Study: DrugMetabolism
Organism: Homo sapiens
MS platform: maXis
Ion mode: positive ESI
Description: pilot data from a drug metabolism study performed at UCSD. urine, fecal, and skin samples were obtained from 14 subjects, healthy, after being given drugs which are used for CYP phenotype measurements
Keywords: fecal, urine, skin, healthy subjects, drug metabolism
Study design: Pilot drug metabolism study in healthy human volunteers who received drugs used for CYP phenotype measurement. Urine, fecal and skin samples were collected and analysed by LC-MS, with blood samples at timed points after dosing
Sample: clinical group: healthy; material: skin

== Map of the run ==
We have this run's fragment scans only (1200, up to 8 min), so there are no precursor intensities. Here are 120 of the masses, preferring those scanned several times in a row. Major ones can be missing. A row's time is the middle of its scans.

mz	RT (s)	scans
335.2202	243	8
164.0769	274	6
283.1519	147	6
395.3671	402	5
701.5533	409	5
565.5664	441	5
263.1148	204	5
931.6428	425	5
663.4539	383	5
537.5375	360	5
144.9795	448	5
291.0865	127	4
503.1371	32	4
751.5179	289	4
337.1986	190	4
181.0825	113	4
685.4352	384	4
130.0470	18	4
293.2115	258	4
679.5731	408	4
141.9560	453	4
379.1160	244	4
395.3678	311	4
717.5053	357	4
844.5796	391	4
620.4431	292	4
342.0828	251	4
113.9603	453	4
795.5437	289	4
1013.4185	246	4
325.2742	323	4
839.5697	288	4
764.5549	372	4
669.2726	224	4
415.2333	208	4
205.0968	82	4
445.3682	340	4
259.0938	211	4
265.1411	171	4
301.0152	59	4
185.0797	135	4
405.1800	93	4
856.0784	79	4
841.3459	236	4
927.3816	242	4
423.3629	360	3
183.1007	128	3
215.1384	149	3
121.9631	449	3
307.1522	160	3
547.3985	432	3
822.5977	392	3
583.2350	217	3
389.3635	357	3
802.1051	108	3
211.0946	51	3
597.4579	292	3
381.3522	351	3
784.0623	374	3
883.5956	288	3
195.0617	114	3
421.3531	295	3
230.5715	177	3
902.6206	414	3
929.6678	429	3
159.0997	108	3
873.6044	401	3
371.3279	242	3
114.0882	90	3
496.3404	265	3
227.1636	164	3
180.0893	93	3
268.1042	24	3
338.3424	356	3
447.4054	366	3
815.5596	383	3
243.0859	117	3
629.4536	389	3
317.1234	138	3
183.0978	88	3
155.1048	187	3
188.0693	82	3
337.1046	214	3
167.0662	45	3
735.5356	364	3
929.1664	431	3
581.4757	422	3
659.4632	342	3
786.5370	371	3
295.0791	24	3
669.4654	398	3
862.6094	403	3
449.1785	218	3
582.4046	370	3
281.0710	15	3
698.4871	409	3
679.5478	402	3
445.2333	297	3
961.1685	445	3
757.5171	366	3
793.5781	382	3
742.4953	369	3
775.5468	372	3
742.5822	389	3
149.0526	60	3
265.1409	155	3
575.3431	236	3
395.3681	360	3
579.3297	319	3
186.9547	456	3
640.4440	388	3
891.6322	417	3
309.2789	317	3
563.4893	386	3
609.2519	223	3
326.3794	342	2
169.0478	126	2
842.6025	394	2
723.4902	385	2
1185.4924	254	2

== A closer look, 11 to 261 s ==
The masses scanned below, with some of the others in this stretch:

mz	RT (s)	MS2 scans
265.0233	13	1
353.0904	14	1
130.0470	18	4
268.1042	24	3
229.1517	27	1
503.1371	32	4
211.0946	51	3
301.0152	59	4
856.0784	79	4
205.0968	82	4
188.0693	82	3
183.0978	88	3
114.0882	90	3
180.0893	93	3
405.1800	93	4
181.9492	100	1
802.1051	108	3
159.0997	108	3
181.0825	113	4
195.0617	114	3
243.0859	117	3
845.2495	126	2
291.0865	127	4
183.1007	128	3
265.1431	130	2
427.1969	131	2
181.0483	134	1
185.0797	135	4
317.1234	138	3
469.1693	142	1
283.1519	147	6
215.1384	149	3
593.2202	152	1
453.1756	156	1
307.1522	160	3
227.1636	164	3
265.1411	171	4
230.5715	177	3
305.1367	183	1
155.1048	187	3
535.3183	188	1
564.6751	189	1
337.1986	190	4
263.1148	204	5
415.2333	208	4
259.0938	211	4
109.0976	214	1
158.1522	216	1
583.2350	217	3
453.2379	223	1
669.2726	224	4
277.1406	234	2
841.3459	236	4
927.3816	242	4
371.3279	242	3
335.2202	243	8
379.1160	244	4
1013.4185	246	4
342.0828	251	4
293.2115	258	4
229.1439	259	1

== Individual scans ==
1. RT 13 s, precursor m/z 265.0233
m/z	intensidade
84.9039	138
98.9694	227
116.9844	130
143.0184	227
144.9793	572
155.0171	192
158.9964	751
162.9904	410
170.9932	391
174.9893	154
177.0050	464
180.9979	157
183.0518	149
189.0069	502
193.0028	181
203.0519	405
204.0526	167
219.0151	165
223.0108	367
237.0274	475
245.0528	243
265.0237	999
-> Mass differences fit CO to 237.0274, C2H2O to 223.0108, CH2O2 to 219.0151.

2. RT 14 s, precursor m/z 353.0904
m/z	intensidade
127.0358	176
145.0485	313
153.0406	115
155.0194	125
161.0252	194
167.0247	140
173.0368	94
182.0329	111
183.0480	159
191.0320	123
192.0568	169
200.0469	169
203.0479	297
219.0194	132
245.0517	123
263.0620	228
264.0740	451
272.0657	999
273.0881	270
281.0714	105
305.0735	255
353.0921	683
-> Tentative formulas, best first: C14H17N4O5S+ 0.30.

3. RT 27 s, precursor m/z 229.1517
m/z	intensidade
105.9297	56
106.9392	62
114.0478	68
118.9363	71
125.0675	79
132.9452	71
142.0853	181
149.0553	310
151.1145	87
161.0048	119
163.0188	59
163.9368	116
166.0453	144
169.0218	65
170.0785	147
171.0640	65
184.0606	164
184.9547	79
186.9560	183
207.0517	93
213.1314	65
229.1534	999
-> Mass differences fit C3H9N to 170.0785.

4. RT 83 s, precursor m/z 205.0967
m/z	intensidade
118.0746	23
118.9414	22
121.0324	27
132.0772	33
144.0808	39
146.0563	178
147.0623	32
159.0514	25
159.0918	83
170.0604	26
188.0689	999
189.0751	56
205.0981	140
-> [M+H]+, C11H12N2O2, NC(Cc1c[nH]c2ccccc12)C(=O)O, Tryptophan [level 2] The spectrum does not separate it from O=C(O)CNCc1c[nH]c2ccccc12.
Peaks:
- m/z 144.0808 C10H10N+
- m/z 159.0918 C10H11N2+
- m/z 170.0604 C11H8NO+
- m/z 188.0689 C11H10NO2+
- m/z 205.0981 C11H13N2O2+ (precursor)

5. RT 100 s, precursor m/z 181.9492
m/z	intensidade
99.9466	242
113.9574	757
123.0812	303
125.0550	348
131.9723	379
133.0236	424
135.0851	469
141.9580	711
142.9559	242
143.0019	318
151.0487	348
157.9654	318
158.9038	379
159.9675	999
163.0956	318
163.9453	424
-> Reads as inorganic or metal-containing ion. A better scan would help confirm this.

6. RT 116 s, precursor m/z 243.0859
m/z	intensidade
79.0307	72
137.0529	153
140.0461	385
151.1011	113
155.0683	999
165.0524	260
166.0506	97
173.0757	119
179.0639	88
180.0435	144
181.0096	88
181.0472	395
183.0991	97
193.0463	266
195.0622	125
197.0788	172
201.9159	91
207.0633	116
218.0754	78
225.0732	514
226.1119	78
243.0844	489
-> Composition C11H15O6+; not identified further.
Chance of each structure for C11H14O6 [M+H]+:
- 36% 2,3-dihydroxy-1-(4-hydroxy-3,5-dimethoxyphenyl)propan-1-one, COc1cc(C(=O)C(O)CO)cc(OC)c1O
- 7% COc1cc(C(=O)C(O)CO)cc(CO)c1O
- 6% 6Beta-Hydroxygenipin, COC(=O)C1=COC(O)C2C(CO)=CC(O)C12
- 51% not listed
Peaks:
- m/z 155.0683 C8H11O3+
- m/z 165.0524 C9H9O3+
- m/z 181.0472 C9H9O4+
- m/z 195.0622 C10H11O4+
- m/z 197.0788 C10H13O4+
- m/z 207.0633 C11H11O4+
- m/z 225.0732 C11H13O5+
- m/z 243.0844 C11H15O6+ (precursor)

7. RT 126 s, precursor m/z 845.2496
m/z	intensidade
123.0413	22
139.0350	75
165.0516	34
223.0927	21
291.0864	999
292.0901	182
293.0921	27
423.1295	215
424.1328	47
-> Composition C40H45O20+; not identified further.
Peaks:
- m/z 291.0864 C15H15O6+

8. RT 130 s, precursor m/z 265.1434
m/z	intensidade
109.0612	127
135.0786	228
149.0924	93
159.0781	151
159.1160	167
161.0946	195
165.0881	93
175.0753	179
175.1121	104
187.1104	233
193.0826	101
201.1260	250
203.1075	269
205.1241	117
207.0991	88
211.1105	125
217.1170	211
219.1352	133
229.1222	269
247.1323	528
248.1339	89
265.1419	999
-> Composition C15H21O4+; not identified further.
Peaks:
- m/z 135.0786 C9H11O+
- m/z 159.0781 C11H11O+
- m/z 159.1160 C12H15+
- m/z 161.0946 C11H13O+
- m/z 175.0753 C11H11O2+
- m/z 175.1121 C12H15O+
- m/z 187.1104 C13H15O+
- m/z 201.1260 C14H17O+
- m/z 203.1075 C13H15O2+
- m/z 207.0991 C12H15O3+
- m/z 211.1105 C15H15O+
- m/z 219.1352 C14H19O2+
- m/z 229.1222 C15H17O2+
- m/z 247.1323 C15H19O3+
- m/z 265.1419 C15H21O4+ (precursor)

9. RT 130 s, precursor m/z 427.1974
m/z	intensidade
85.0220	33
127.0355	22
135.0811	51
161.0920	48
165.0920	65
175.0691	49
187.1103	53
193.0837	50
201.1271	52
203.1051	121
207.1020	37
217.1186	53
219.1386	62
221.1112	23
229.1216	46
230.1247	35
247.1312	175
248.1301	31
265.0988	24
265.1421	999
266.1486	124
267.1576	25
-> C21H31O9+; most likely C21H30O9 as [M+H]+. No structure assigned.
Peaks:
- m/z 135.0811 C9H11O+
- m/z 165.0920 C10H13O2+
- m/z 187.1103 C13H15O+
- m/z 193.0837 C11H13O3+
- m/z 201.1271 C14H17O+
- m/z 203.1051 C13H15O2+
- m/z 219.1386 C14H19O2+
- m/z 229.1216 C15H17O2+
- m/z 247.1312 C15H19O3+
- m/z 265.1421 C15H21O4+

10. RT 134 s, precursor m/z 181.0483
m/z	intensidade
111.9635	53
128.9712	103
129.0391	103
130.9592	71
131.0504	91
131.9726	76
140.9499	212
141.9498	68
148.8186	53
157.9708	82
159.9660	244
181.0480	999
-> Best ion formula, uncertain: C9H9O4+. May be an in-source fragment.

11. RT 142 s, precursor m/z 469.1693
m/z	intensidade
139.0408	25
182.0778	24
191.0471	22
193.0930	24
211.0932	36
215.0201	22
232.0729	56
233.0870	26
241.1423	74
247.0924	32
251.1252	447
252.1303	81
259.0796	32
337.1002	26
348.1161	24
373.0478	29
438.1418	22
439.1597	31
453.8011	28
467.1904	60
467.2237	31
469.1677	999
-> Best ion formula, uncertain: C22H29O11+. This ion alone may not settle the call.
Peaks:
- m/z 241.1423 C13H21O4+
- m/z 251.1252 C14H19O4+
- m/z 259.0796 C11H15O7+
- m/z 439.1597 C21H27O10+
- m/z 469.1677 C22H29O11+ (precursor)

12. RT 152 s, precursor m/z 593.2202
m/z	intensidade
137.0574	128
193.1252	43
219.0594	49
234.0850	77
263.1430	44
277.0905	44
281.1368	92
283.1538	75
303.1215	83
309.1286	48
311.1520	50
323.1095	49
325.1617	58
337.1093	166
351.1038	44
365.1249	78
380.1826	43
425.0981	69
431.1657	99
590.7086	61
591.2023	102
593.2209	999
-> Mass differences fit C6H10O5 to 431.1657. Tentative formulas, best first: C24H37N2O15+ 0.10.

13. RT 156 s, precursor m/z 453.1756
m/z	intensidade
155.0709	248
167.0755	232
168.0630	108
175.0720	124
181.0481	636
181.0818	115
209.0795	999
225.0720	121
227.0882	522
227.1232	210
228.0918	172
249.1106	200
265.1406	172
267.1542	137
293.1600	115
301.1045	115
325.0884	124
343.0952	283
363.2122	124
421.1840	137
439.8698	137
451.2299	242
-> Best ion formula, uncertain: C22H29O10+.
Peaks:
- m/z 155.0709 C8H11O3+
- m/z 181.0481 C9H9O4+
- m/z 209.0795 C11H13O4+
- m/z 227.0882 C11H15O5+
- m/z 249.1106 C14H17O4+
- m/z 265.1406 C15H21O4+
- m/z 301.1045 C17H17O5+
- m/z 325.0884 C15H17O8+

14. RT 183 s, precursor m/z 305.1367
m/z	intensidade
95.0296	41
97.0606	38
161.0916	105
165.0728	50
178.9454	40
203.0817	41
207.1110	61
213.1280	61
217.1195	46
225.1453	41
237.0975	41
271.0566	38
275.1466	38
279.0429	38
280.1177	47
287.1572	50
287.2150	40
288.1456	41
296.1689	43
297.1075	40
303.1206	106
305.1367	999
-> Unknown.

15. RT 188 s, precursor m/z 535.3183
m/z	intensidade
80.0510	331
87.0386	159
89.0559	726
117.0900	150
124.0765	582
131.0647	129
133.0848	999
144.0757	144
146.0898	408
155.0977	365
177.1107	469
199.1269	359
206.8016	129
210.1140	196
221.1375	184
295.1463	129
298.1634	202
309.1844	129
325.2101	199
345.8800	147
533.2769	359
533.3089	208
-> Best ion formula, uncertain: C29H47N2O5S+. This ion alone may not settle the call.
Peaks:
- m/z 117.0900 C6H13O2+
- m/z 124.0765 C7H10NO+
- m/z 131.0647 C5H11N2S+
- m/z 199.1269 C10H19N2S+
- m/z 210.1140 C8H20NO3S+
- m/z 295.1463 C15H23N2O2S+
- m/z 325.2101 C17H29N2O4+

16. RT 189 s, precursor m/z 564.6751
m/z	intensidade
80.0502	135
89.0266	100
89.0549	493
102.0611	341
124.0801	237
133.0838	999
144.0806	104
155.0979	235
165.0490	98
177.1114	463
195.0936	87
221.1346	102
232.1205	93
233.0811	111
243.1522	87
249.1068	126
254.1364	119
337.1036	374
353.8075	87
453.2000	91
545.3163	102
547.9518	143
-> Low-mass fragments fit 144.0806 C10H10N+, 80.0502 C5H6N+.

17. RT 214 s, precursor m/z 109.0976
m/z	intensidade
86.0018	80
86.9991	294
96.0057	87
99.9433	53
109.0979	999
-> Best ion formula, uncertain: C6H14Na+. May be an in-source fragment.

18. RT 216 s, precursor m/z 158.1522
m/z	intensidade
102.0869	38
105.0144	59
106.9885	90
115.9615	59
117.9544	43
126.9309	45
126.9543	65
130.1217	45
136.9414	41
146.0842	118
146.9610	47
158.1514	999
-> Best ion formula, uncertain: C9H20NO+. A better scan would help confirm this.

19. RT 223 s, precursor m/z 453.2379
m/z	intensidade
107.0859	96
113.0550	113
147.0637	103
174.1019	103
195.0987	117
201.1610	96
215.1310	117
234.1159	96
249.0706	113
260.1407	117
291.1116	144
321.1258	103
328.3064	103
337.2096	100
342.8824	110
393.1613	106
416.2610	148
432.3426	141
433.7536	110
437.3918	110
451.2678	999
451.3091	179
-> Low-mass fragments fit 107.0859 C8H11+.

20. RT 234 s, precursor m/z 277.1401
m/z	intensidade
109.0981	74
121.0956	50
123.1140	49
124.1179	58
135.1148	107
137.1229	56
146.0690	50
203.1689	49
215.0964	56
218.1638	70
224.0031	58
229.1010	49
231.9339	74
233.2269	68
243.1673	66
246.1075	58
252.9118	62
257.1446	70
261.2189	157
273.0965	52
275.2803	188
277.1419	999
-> Low-mass fragments fit 121.0956 C4H13N2O2+.

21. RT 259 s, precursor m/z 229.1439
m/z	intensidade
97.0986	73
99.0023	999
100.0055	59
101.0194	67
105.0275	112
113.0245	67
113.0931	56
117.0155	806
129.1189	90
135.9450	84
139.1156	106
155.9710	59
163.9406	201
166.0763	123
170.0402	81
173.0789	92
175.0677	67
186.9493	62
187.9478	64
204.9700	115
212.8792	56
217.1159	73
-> Best ion formula, uncertain: C12H21O4+. Much of the strong signal is not assigned to this ion.

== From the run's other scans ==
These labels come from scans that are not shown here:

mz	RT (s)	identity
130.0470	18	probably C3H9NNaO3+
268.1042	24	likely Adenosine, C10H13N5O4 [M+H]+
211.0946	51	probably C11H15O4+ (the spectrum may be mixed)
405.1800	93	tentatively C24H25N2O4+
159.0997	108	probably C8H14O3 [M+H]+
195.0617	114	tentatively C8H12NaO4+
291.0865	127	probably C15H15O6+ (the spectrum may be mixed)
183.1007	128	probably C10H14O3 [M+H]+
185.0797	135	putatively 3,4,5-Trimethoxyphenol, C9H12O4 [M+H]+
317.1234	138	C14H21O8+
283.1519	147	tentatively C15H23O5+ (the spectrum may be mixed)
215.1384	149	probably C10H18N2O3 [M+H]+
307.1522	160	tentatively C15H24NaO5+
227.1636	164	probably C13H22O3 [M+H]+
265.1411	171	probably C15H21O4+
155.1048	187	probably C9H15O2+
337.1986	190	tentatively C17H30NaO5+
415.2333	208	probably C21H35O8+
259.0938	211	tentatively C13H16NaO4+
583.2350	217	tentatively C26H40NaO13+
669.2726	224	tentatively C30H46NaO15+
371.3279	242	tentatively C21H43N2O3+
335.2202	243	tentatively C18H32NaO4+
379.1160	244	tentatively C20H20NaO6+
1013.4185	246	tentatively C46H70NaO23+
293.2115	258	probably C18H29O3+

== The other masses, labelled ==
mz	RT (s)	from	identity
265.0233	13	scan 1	unlabelled
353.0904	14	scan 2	unlabelled
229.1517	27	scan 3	unlabelled
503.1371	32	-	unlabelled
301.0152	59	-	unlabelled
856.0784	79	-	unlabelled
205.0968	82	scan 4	putatively Tryptophan or an isomer, C11H12N2O2 [M+H]+
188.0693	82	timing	probably [M+H-NH3]+ of the molecule that gives 205.0968 (putatively Tryptophan or an isomer)
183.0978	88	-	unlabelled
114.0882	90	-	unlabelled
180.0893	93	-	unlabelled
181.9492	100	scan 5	probably an inorganic or metal-containing ion
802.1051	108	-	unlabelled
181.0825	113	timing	probably [M+Na]+ of the molecule that gives 159.0997 (C8H14O3)
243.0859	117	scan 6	C11H15O6+
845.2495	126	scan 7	C40H45O20+
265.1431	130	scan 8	C15H21O4+
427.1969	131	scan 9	probably C21H30O9 [M+H]+
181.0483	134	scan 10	tentatively C9H9O4+
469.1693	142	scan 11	tentatively C22H29O11+
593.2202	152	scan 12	unlabelled
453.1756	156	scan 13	tentatively C22H29O10+
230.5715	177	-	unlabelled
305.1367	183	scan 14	unlabelled
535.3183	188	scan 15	tentatively C29H47N2O5S+
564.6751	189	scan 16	unlabelled
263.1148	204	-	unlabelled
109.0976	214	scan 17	tentatively C6H14Na+
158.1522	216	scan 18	tentatively C9H20NO+
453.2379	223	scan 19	unlabelled
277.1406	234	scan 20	unlabelled
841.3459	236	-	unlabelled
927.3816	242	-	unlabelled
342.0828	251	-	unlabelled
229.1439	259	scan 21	tentatively C12H21O4+ (the spectrum may be mixed)

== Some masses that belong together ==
- At 82 s, 2 masses probably come from one molecule, putatively Tryptophan or an isomer (C11H12N2O2): 205.0968 [M+H]+ and 188.0693 [M+H-NH3]+.
- At 108 s, 2 masses probably come from one molecule, C8H14O3: 159.0997 [M+H]+ and 181.0825 [M+Na]+.